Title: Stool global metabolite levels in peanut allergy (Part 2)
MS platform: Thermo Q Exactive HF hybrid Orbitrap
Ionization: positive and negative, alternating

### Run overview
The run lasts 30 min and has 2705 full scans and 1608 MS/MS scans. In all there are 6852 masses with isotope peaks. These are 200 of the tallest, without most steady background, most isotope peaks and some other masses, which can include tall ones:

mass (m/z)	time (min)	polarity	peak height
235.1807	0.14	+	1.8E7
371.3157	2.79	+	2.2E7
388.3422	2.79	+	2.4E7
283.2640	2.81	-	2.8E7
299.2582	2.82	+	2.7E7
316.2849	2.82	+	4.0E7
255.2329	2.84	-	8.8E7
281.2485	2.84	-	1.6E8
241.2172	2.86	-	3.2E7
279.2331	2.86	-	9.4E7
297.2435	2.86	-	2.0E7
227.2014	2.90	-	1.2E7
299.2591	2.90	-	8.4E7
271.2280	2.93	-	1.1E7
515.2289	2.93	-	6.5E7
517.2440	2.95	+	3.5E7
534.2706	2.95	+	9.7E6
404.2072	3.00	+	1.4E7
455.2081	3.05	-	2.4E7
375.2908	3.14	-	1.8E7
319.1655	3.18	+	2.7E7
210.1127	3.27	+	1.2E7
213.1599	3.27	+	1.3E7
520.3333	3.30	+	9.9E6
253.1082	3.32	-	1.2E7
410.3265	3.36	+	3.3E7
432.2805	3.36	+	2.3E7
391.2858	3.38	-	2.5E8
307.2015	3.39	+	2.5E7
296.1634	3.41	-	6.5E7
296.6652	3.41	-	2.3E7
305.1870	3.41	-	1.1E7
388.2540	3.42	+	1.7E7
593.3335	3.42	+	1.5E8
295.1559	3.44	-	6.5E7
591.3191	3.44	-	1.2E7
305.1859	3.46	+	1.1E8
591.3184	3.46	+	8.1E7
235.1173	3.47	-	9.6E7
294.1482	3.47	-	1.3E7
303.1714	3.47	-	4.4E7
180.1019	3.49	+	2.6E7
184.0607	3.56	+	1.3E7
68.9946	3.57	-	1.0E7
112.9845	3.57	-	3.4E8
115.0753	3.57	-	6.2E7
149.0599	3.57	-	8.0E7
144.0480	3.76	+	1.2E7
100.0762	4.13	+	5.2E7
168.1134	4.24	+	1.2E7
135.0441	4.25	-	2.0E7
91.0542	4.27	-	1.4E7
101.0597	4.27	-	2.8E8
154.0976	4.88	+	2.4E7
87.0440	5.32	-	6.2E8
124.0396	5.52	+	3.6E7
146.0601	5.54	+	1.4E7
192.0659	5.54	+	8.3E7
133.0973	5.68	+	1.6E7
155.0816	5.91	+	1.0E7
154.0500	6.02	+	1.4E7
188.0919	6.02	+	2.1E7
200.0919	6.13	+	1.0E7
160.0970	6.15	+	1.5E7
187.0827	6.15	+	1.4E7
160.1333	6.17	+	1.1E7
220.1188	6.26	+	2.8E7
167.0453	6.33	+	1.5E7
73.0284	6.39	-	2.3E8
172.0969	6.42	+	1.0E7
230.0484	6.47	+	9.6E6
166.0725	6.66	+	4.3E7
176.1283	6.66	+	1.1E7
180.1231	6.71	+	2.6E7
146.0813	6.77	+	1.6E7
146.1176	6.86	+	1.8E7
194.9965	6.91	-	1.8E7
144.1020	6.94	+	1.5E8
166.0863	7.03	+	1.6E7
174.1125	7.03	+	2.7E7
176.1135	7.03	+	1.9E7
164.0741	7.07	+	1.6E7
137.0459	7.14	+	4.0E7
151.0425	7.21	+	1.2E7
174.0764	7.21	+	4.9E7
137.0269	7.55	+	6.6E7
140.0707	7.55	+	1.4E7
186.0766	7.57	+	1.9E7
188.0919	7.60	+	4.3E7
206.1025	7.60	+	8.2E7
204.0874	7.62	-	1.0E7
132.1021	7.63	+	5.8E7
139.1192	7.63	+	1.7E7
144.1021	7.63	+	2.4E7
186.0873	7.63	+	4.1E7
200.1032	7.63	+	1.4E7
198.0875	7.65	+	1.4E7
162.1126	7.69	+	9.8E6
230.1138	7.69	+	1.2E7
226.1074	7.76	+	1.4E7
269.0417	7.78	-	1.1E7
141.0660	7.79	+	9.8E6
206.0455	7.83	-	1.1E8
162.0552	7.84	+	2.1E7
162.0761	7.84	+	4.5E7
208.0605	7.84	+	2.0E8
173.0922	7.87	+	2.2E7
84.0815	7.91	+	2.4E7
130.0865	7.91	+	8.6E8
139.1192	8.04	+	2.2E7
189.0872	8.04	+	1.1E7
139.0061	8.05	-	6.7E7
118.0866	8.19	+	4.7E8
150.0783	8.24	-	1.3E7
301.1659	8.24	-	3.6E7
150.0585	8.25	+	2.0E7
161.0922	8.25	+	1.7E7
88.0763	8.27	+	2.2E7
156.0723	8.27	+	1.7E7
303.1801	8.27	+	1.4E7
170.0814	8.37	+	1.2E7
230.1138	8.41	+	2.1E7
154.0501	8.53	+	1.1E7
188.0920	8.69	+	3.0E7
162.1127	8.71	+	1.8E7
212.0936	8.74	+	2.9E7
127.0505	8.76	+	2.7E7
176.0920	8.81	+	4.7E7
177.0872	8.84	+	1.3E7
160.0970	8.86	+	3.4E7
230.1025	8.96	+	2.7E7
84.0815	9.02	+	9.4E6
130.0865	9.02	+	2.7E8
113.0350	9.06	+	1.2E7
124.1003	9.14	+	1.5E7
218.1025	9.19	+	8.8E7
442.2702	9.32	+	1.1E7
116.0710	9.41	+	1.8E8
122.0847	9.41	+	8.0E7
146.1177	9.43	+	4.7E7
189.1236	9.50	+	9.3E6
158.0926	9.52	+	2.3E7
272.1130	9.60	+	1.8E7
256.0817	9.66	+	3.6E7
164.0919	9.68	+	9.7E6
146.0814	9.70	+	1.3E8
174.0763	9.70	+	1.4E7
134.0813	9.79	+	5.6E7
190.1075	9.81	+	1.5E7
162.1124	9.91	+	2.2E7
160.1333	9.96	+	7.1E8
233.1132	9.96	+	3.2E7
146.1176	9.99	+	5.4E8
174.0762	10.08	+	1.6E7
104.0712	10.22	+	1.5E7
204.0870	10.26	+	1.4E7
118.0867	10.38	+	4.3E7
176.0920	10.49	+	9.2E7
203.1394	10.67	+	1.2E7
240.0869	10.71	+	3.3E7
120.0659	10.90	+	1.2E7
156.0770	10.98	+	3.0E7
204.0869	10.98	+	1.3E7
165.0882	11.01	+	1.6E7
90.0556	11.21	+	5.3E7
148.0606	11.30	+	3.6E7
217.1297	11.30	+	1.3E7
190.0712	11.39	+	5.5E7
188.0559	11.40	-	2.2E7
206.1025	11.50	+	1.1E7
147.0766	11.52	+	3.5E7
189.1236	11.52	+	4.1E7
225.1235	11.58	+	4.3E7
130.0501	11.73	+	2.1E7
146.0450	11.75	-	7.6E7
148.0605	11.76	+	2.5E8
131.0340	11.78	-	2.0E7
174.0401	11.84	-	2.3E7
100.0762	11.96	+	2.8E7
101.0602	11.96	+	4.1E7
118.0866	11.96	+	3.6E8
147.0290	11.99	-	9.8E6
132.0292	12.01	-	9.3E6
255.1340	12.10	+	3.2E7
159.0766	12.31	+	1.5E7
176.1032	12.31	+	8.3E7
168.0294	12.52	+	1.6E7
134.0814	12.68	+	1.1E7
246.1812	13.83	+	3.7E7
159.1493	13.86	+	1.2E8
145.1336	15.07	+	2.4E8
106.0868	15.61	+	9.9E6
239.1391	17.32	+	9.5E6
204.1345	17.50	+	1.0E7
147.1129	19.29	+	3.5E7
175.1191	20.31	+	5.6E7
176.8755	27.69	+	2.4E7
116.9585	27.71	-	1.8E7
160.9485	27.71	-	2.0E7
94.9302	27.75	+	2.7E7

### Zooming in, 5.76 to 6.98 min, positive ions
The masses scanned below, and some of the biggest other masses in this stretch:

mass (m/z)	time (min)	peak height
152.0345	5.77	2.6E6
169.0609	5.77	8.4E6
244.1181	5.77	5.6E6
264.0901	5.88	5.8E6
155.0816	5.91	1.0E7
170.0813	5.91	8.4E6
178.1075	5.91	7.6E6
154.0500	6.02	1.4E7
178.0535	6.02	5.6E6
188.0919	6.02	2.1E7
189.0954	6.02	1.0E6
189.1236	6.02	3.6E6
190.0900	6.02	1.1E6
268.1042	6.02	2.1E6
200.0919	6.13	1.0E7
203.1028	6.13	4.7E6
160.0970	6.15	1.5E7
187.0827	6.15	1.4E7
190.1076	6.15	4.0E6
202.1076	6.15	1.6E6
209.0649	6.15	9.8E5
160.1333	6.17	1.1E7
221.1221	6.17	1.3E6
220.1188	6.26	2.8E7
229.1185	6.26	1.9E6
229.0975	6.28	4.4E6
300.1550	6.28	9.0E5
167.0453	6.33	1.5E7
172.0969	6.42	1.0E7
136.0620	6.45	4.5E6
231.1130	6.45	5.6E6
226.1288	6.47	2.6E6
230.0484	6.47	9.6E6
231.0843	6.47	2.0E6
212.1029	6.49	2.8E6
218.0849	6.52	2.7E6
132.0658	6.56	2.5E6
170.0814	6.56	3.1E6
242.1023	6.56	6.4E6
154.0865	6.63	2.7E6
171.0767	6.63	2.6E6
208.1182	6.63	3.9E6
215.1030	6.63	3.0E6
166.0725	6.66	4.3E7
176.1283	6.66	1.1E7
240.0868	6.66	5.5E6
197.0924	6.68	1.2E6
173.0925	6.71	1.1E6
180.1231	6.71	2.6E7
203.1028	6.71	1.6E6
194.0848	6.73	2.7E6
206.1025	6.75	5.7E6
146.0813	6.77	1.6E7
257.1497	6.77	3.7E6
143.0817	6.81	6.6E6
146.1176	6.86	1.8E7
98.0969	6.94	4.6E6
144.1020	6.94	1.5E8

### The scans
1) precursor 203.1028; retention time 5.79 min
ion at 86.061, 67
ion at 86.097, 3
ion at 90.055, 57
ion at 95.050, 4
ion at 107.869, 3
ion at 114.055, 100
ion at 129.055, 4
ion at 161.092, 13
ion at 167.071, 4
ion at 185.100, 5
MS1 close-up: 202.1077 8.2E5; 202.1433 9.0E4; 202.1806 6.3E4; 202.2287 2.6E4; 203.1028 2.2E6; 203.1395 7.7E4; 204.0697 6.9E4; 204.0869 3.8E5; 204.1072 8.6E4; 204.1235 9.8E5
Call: Tentatively 2-[[(2S)-2-acetamidopropanoyl]amino]propanoic acid, CC(=O)NC(C)C(=O)NC(C)C(=O)O or a related isomer (C8H14N2O4, [M+H]+). Estimated probability 0.50. Likely class: Carboxylic acids and derivatives.
Peak formulas, by exact mass: 86.061 C4H8NO+; 90.055 C3H8NO2+; 114.055 C5H8NO2+; 161.092 C6H13N2O3+

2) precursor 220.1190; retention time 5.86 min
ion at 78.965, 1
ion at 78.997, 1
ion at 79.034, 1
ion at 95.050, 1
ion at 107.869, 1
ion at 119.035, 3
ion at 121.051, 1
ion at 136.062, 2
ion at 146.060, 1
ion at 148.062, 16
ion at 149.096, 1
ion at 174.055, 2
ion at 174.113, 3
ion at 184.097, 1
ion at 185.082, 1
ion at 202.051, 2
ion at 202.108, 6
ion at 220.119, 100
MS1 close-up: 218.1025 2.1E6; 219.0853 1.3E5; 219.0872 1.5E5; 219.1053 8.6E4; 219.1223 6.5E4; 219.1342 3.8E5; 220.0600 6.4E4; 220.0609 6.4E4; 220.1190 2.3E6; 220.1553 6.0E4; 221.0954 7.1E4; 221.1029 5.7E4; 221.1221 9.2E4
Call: Likely Zeatin, CC(=CCNc1nc[nH]c2ncnc1-2)CO (C10H13N5O, [M+H]+). Estimated probability 0.83.
Candidates for C10H13N5O [M+H]+, with the chance of each: Zeatin, CC(=CCNc1nc[nH]c2ncnc1-2)CO, p=0.83; something else, p=0.17
Peak formulas, by exact mass: 119.035 C5H3N4+ (piece *c1nc[nH]c2ncnc1-2); 121.051 C5H5N4+ (piece *c1nc[nH]c2ncnc1-2); 136.062 C5H6N5+ protonated adenine; 148.062 C6H6N5+ (piece *CNc1nc[nH]c2ncnc1-2); 174.055 C8H6N4O+•; 202.108 C10H12N5+; 220.119 C10H14N5O+ precursor

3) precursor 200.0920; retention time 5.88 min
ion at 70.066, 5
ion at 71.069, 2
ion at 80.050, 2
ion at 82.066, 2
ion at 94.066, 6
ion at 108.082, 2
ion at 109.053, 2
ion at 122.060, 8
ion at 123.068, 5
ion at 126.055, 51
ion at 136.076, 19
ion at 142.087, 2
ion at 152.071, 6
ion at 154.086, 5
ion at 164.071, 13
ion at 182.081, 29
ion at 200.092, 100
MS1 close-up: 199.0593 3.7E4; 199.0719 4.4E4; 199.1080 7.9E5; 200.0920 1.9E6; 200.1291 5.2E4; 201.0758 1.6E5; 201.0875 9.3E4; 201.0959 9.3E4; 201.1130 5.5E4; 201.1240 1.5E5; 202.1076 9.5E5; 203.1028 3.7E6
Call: Likely formula C9H13NO4 ([M+H]+, ion C9H14NO4+). Estimated probability 0.85.
Candidates for C9H13NO4 [M+H]+, with the chance of each: Cc1ncc(CO)c(C(O)CO)c1O (in silico), p=0.15; 1-(3-hydroxy-6-methyl-2-pyridinyl)propane-1,2,3-triol, Cc1ccc(O)c(C(O)C(O)CO)n1, p=0.05; CC(=O)C1=CC(=O)CC(O)C(CO)N1, p=0.04; something else, p=0.76
Peak formulas, by exact mass: 70.066 C4H8N+; 94.066 C6H8N+; 122.060 C7H8NO+; 123.068 C7H9NO+•; 126.055 C6H8NO2+; 136.076 C8H10NO+; 152.071 C8H10NO2+; 154.086 C8H12NO2+; 164.071 C9H10NO2+; 182.081 C9H12NO3+; 200.092 C9H14NO4+ precursor

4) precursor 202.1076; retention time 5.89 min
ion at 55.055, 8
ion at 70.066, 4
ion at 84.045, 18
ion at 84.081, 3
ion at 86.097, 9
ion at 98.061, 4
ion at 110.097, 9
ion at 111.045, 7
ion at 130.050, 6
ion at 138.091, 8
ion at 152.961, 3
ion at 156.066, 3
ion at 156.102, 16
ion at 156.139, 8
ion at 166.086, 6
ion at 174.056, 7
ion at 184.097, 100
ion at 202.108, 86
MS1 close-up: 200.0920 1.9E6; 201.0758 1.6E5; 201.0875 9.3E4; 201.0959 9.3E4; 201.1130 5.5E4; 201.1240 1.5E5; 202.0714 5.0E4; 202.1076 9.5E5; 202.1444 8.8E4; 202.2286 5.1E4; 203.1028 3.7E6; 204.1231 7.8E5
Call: Composition C9H16NO4+; not identified further. Estimated probability 1.00.
Peak formulas, by exact mass: 55.055 C4H7+; 84.045 C4H6NO+; 86.097 C5H12N+; 98.061 C5H8NO+; 110.097 C7H12N+; 111.045 C6H7O2+; 130.050 C5H8NO3+; 138.091 C8H12NO+; 156.102 C8H14NO2+; 166.086 C9H12NO2+; 184.097 C9H14NO3+; 202.108 C9H16NO4+ precursor

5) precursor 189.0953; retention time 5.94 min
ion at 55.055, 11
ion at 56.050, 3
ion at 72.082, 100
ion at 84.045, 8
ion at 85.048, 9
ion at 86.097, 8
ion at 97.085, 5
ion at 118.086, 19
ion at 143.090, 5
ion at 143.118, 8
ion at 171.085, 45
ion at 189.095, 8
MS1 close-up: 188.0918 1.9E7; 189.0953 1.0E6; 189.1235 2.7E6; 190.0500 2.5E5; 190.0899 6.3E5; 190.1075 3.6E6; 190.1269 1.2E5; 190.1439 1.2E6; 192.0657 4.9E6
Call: Precursor loses H2O to 171.085. No formula scored well. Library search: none. The spectrum may be mixed.

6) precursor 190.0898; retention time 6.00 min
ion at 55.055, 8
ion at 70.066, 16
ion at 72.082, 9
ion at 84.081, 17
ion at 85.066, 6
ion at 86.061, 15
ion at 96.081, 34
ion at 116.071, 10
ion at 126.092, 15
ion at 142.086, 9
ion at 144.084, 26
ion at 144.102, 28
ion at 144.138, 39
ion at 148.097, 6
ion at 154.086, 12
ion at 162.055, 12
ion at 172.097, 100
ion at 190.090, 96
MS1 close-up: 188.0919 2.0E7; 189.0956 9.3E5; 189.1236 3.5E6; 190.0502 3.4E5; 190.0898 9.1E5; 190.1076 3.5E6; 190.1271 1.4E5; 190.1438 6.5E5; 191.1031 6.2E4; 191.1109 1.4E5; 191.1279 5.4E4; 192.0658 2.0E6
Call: Ion formula probably C8H16NO2S+. Estimated probability 0.55. The spectrum may be mixed.
Peak formulas, by exact mass: 55.055 C4H7+; 70.066 C4H8N+; 72.082 C4H10N+; 84.081 C5H10N+; 85.066 C5H9O+; 86.061 C4H8NO+; 96.081 C6H10N+; 116.071 C5H10NO2+; 126.092 C7H12NO+; 142.086 C7H12NO2+; 144.084 C7H14NS+; 144.102 C7H14NO2+; 154.086 C8H12NO2+; 190.090 C8H16NO2S+ precursor

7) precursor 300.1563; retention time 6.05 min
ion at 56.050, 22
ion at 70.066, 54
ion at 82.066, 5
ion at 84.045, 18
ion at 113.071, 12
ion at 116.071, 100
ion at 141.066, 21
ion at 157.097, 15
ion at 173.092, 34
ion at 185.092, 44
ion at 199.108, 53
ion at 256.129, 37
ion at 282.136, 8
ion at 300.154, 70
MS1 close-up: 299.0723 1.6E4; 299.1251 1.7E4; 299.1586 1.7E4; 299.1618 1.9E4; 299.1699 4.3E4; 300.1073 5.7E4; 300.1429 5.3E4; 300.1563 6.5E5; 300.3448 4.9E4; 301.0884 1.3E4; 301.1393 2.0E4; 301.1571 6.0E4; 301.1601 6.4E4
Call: Low-mass fragments fit 173.092 C7H13N2O3+, 157.097 C7H13N2O2+, 141.066 C6H9N2O2+, 116.071 C5H10NO2+, 113.071 C5H9N2O+, 84.045 C4H6NO+, 82.066 C5H8N+, 70.066 C4H8N+. Possible markers: 84.045 (glutamate or glutamine fragment), 70.066 (proline immonium). Ranked ion formulas (unconfirmed): C13H22N3O5+ 0.13. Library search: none.

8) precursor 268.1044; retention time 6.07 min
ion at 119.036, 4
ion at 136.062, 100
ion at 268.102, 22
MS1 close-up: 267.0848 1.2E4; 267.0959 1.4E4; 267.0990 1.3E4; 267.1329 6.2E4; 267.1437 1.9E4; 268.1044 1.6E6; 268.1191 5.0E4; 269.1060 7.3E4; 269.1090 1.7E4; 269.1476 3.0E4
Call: Likely Adenosine, Nc1ncnc2c1ncn2C1OC(CO)C(O)C1O or a close isomer (C10H13N5O4, [M+H]+). Estimated probability 0.85. Likely class: Purine nucleosides.
Candidates for C10H13N5O4 [M+H]+, with the chance of each: Adenosine, Nc1ncnc2c1ncn2C1OC(CO)C(O)C1O, p=0.42; something else, p=0.58
Peak formulas, by exact mass: 136.062 C5H6N5+; 268.102 C10H14N5O4+ precursor

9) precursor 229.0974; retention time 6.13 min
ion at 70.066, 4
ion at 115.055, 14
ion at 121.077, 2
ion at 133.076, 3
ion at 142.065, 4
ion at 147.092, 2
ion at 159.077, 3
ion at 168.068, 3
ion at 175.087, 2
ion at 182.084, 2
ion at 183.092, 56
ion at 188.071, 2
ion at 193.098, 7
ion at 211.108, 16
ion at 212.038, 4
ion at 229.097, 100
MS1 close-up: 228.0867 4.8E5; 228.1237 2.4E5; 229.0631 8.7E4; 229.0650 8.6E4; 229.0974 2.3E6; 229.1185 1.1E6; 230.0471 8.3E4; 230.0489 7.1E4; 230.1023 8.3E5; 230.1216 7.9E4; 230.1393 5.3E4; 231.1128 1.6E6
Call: Precursor loses CH2O2 to 183.092. Low-mass fragments fit 142.065 C10H8N+, 133.076 C8H9N2+, 115.055 C9H7+, 70.066 C4H8N+. No formula scored well. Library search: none.

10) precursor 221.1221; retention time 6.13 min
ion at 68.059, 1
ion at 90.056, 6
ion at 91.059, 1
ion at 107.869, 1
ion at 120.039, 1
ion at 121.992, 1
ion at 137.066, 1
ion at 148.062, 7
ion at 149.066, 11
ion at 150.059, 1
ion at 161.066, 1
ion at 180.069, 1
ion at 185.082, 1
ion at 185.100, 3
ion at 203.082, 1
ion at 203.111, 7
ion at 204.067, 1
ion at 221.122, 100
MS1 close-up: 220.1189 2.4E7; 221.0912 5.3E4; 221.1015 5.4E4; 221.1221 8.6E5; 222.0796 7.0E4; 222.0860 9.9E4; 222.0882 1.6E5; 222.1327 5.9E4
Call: Composition C9H18NO5+; not identified further. What was isolated is the M+1 isotope of that ion.

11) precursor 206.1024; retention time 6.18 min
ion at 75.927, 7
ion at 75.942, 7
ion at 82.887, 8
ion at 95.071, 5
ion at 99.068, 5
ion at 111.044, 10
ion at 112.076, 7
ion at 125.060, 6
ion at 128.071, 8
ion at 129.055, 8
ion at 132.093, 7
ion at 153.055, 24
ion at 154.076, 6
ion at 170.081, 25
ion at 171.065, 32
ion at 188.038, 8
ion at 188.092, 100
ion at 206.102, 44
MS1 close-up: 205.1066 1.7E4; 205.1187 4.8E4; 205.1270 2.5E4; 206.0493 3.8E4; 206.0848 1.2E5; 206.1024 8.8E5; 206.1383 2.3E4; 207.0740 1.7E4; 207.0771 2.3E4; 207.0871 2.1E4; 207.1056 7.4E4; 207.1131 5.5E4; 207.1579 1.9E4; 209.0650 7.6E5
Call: Composition C8H16NO5+; not identified further. Estimated probability 0.96.
Peak formulas, by exact mass: 111.044 C6H7O2+; 112.076 C6H10NO+; 125.060 C7H9O2+; 128.071 C6H10NO2+; 129.055 C6H9O3+; 153.055 C8H9O3+; 170.081 C8H12NO3+; 171.065 C8H11O4+; 188.092 C8H14NO4+; 206.102 C8H16NO5+ precursor

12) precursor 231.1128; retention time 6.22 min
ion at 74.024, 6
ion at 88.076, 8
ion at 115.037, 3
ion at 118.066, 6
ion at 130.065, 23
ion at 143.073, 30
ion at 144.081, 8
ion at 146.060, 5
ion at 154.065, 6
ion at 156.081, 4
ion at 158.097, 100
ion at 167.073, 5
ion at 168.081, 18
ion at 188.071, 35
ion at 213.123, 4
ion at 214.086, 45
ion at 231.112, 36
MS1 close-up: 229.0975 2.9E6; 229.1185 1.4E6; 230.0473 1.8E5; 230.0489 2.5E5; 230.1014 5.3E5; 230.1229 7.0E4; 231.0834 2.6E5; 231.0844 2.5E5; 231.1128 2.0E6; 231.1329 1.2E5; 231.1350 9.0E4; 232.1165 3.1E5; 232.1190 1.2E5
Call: Level 2: Tetrahydroharman-3-carboxylic acid | C13H14N2O2 | [M+H]+ | c1ccc2c3c([nH]c2c1)C(C)NC(C(=O)O)C3.
Peak formulas, by exact mass: 74.024 C2H4NO2+; 118.066 C8H8N+; 130.065 C9H8N+ indolylmethyl (quinolinium); 143.073 C10H9N+•; 144.081 C10H10N+; 146.060 C9H8NO+; 154.065 C11H8N+; 156.081 C11H10N+; 158.097 C11H12N+; 168.081 C12H10N+; 188.071 C11H10NO2+; 214.086 C13H12NO2+; 231.112 C13H15N2O2+ precursor

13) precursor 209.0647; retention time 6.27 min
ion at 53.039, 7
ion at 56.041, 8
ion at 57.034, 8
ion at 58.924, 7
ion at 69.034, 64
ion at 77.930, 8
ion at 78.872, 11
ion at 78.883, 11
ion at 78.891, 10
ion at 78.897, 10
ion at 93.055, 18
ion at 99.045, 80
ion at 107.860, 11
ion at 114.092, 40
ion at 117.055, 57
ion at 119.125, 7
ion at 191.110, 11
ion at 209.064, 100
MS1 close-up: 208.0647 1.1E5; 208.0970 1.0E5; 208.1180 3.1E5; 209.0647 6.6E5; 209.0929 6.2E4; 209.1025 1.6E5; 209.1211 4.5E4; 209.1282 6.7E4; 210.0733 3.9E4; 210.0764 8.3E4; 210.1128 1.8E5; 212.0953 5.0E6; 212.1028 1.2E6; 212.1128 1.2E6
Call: Low-mass fragments fit 117.055 C5H9O3+, 99.045 C5H7O2+, 93.055 C3H9O3+, 57.034 C3H5O+, 53.039 C4H5+. No formula scored well. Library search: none.

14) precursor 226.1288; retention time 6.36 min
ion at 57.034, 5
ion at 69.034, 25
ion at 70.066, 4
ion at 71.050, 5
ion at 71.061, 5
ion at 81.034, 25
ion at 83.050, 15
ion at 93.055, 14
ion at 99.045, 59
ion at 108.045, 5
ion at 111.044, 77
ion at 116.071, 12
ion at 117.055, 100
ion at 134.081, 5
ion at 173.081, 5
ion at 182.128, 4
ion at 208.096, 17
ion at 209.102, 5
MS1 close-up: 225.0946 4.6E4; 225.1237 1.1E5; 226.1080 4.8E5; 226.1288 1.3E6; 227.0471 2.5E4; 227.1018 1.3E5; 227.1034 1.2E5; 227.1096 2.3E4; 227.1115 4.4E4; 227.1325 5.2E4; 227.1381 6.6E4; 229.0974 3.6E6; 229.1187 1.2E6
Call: Composition C8H20NO6+; not identified further. Estimated probability 0.98.
Peak formulas, by exact mass: 57.034 C3H5O+; 69.034 C4H5O+; 71.050 C4H7O+; 81.034 C5H5O+; 83.050 C5H7O+; 93.055 C3H9O3+; 99.045 C5H7O2+; 111.044 C6H7O2+; 117.055 C5H9O3+; 173.081 C8H13O4+; 209.102 C8H17O6+

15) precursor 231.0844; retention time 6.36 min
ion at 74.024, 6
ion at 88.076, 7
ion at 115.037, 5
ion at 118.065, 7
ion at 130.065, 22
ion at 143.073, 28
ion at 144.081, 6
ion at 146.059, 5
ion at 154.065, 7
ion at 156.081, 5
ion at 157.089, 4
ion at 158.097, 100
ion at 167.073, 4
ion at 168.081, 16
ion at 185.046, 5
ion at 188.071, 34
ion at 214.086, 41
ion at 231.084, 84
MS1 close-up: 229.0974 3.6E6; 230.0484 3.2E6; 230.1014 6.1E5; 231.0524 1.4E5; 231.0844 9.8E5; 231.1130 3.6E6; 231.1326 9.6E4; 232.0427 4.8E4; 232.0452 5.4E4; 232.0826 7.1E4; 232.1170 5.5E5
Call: Composition C8H16NaO6+; not identified further. Another ion of the same compound would help confirm this. Much of the strong signal is not assigned to this ion. The spectrum may be mixed.

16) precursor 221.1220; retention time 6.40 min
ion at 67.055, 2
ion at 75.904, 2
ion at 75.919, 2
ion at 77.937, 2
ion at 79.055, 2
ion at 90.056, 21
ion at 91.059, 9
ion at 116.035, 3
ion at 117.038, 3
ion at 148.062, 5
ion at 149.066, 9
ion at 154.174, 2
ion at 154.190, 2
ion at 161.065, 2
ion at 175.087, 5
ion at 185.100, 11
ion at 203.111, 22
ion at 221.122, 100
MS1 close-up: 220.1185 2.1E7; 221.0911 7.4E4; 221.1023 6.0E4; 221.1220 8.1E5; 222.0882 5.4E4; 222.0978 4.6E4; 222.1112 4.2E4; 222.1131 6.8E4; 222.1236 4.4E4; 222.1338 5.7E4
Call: Ion formula probably C9H18NO5+. What was isolated is the M+1 isotope of that ion.

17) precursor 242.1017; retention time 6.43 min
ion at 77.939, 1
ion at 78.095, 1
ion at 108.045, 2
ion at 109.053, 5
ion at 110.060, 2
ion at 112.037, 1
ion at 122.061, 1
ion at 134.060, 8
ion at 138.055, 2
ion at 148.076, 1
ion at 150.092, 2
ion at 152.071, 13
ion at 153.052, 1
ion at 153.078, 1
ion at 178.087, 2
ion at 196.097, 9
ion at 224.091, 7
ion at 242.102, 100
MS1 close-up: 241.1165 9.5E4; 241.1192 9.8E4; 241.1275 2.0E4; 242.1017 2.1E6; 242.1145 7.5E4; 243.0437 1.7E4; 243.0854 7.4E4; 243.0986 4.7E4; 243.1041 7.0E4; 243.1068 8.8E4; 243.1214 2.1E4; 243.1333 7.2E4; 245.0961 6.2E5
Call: Precursor loses H2O to 224.091, CH2O2 to 196.097, CH2O2 + H2O to 178.087, C5H8O4 to 110.060. Low-mass fragments fit 152.071 C8H10NO2+, 150.092 C9H12NO+, 138.055 C7H8NO2+, 110.060 C6H8NO+, 108.045 C6H6NO+. No formula scored well. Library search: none.

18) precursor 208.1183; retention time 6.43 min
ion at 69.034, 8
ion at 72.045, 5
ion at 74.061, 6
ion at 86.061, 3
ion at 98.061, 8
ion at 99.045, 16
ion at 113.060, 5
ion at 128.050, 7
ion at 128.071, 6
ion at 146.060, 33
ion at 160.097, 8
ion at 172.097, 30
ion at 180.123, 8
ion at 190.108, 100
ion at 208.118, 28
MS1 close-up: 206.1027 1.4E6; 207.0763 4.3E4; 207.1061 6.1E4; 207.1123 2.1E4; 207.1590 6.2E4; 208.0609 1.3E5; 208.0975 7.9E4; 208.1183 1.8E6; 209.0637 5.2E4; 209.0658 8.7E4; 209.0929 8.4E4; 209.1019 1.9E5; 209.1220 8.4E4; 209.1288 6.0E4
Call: Likely formula C8H17NO5 ([M+H]+, ion C8H18NO5+). Estimated probability 0.88.
Peak formulas, by exact mass: 69.034 C4H5O+; 72.045 C3H6NO+; 74.061 C3H8NO+; 98.061 C5H8NO+; 99.045 C5H7O2+; 113.060 C6H9O2+; 128.071 C6H10NO2+; 160.097 C7H14NO3+; 172.097 C8H14NO3+; 180.123 C7H18NO4+; 190.108 C8H16NO4+; 208.118 C8H18NO5+ precursor

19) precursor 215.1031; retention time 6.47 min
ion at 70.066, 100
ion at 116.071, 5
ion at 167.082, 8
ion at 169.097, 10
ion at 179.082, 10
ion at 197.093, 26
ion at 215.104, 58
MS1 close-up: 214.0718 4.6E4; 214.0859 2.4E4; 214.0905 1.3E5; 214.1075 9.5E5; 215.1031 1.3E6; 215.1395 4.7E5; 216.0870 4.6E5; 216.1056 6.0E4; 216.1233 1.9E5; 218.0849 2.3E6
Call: Likely formula C9H14N2O4 ([M+H]+, ion C9H15N2O4+). Estimated probability 0.85.
Peak formulas, by exact mass: 70.066 C4H8N+; 116.071 C5H10NO2+; 167.082 C8H11N2O2+; 169.097 C8H13N2O2+; 179.082 C9H11N2O2+; 197.093 C9H13N2O3+; 215.104 C9H15N2O4+ precursor

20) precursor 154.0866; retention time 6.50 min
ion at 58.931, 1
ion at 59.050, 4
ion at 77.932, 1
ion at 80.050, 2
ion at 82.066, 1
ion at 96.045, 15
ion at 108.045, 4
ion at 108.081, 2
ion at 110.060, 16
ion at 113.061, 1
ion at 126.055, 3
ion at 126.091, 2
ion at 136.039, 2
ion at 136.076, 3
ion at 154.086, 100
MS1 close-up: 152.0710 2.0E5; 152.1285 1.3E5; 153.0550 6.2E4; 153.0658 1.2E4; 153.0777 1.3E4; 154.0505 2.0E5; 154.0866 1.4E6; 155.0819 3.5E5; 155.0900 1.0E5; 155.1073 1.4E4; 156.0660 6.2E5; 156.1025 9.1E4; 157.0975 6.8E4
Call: Composition C8H12NO2+; not identified further. Estimated probability 1.00.
Peak formulas, by exact mass: 59.050 C3H7O+; 80.050 C5H6N+; 82.066 C5H8N+; 96.045 C5H6NO+; 108.045 C6H6NO+; 108.081 C7H10N+; 110.060 C6H8NO+; 126.055 C6H8NO2+; 126.091 C7H12NO+; 136.076 C8H10NO+; 154.086 C8H12NO2+ precursor

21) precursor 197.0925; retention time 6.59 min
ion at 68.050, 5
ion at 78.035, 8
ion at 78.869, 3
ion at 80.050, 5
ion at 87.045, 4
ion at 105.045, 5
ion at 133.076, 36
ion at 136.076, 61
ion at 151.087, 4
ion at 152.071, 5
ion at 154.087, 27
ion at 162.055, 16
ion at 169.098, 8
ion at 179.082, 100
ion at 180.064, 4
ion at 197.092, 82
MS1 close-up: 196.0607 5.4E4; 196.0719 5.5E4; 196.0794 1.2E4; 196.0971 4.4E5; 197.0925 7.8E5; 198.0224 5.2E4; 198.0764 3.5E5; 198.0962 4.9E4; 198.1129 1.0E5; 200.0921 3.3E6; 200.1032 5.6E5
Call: Appears at about the same time as scan 19, which has this ion among its fragments, so it may be a piece formed before the scan. From this scan alone: Composition C9H13N2O3+; not identified further. Estimated probability 0.98.
Candidates for C9H12N2O3 [M+H]+, with the chance of each: 4-(1H-pyrrole-2-carbonylamino)butanoic acid, O=C(O)CCCNC(=O)c1ccc[nH]1, p=0.18; something else, p=0.82
Peak formulas, by exact mass: 68.050 C4H6N+; 78.035 C5H4N+; 80.050 C5H6N+; 87.045 C4H7O2+; 105.045 C6H5N2+; 133.076 C8H9N2+; 136.076 C8H10NO+; 152.071 C8H10NO2+; 154.087 C8H12NO2+; 162.055 C9H8NO2+; 169.098 C8H13N2O2+; 179.082 C9H11N2O2+; 197.092 C9H13N2O3+ precursor

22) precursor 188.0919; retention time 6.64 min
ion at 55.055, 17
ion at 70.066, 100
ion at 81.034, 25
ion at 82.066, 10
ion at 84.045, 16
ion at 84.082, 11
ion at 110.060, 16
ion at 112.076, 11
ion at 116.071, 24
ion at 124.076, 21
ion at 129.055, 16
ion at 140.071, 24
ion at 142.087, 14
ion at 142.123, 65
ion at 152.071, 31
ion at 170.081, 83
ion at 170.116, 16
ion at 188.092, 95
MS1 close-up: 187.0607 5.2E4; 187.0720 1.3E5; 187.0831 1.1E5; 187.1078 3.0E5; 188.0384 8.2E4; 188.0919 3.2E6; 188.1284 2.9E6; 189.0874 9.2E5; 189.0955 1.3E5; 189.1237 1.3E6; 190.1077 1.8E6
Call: Composition C8H14NO4+; not identified further. Estimated probability 1.00.
Peak formulas, by exact mass: 55.055 C4H7+; 70.066 C4H8N+; 81.034 C5H5O+; 82.066 C5H8N+; 84.045 C4H6NO+; 84.082 C5H10N+; 110.060 C6H8NO+; 112.076 C6H10NO+; 116.071 C5H10NO2+; 124.076 C7H10NO+; 129.055 C6H9O3+; 140.071 C7H10NO2+; 142.087 C7H12NO2+; 152.071 C8H10NO2+; 170.081 C8H12NO3+; 188.092 C8H14NO4+ precursor

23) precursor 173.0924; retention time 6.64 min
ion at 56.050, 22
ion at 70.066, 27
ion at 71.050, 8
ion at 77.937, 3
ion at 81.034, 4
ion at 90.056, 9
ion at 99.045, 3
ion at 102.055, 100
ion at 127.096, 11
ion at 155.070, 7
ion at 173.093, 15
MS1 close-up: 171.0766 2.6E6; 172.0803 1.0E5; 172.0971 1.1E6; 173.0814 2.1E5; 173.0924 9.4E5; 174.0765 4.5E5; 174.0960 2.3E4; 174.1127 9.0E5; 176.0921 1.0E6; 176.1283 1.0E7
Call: Likely formula C7H12N2O3 ([M+H]+, ion C7H13N2O3+). Estimated probability 0.80. Likely class: Carboxylic acids and derivatives.
Peak formulas, by exact mass: 56.050 C3H6N+; 70.066 C4H8N+; 71.050 C4H7O+; 90.056 C3H8NO2+; 102.055 C4H8NO2+; 173.093 C7H13N2O3+ precursor

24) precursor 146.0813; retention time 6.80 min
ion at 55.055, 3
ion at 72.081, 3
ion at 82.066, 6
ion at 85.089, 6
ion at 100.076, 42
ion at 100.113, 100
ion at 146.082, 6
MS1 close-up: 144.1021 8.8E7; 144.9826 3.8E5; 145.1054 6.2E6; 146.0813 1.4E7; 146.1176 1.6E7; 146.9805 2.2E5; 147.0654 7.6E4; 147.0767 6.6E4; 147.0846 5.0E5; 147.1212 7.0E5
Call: Likely formula C6H11NO3 ([M+H]+, ion C6H12NO3+). Much of the strong signal is not assigned to this ion. The spectrum may be mixed.

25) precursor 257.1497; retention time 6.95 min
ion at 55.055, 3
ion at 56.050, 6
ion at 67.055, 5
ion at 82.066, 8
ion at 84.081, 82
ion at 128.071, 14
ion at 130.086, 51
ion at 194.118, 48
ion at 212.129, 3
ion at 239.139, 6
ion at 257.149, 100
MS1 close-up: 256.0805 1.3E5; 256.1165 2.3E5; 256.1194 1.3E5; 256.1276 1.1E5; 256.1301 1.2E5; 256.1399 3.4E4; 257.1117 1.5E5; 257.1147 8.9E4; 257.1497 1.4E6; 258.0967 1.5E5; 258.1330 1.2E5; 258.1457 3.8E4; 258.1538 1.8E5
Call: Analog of Furosine (NC(CCCCNCC(=O)c1ccco1)C(=O)O); mass difference +2.0157, +H2. That gives C12H20N2O4 ([M+H]+). Treat the relationship as a lead only.
Peak formulas, by exact mass: 84.081 C5H10N+; 128.071 C6H10NO2+; 130.086 C6H12NO2+; 194.118 C11H16NO2+; 239.139 C12H19N2O3+; 257.149 C12H21N2O4+ precursor

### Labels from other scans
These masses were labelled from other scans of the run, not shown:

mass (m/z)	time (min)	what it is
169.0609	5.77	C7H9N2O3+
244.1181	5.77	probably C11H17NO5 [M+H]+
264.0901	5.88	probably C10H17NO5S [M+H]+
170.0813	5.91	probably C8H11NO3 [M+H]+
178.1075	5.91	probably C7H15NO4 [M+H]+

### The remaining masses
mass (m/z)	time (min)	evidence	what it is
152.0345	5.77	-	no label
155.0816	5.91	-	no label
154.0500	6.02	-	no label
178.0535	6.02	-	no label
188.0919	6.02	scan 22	C8H14NO4+
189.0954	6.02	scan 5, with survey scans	probably an isotope peak of 188.0919
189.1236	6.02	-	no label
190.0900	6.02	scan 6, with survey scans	probably an isotope peak of 188.0919, and not the ion that its scan alone suggests
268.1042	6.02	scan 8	likely Adenosine or an isomer, C10H13N5O4 [M+H]+
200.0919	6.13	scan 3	probably C9H13NO4 [M+H]+
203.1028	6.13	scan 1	tentatively 2-[[(2S)-2-acetamidopropanoyl]amino]propanoic acid or an isomer, C8H14N2O4 [M+H]+
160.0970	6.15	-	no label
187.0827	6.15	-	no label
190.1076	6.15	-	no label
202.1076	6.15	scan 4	C9H16NO4+
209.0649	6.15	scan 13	no label
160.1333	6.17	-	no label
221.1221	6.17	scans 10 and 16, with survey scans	probably an isotope peak of 220.1188
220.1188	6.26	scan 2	likely Zeatin, C10H13N5O [M+H]+
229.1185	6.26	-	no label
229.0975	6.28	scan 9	no label
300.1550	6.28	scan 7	no label
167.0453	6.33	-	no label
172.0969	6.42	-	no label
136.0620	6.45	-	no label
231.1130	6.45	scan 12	putatively Tetrahydroharman-3-carboxylic acid, C13H14N2O2 [M+H]+
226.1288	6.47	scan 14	C8H20NO6+
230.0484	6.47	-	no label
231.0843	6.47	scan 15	probably C8H16NaO6+ (the spectrum may be mixed)
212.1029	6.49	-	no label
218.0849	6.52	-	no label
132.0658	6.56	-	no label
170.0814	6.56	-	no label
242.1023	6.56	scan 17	no label
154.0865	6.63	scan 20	C8H12NO2+
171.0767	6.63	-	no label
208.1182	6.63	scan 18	probably C8H17NO5 [M+H]+
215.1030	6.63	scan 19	probably C9H14N2O4 [M+H]+
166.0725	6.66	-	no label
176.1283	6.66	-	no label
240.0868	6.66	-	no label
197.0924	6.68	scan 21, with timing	C9H13N2O3+, probably an in-source fragment of the molecule that gives 215.1030 (C9H14N2O4)
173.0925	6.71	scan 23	probably C7H12N2O3 [M+H]+
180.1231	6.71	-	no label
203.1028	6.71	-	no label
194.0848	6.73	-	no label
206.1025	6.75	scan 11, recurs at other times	C8H16NO5+ (perhaps background, or a peak's tail)
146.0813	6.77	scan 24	probably C6H11NO3 [M+H]+ (the spectrum may be mixed)
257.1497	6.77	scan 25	probably C12H20N2O4 [M+H]+
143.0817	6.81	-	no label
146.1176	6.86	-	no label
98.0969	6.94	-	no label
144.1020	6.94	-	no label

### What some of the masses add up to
- At 6.63 min, 2 masses probably come from one molecule, C9H14N2O4: 215.1030 [M+H]+ and 197.0924 fragment.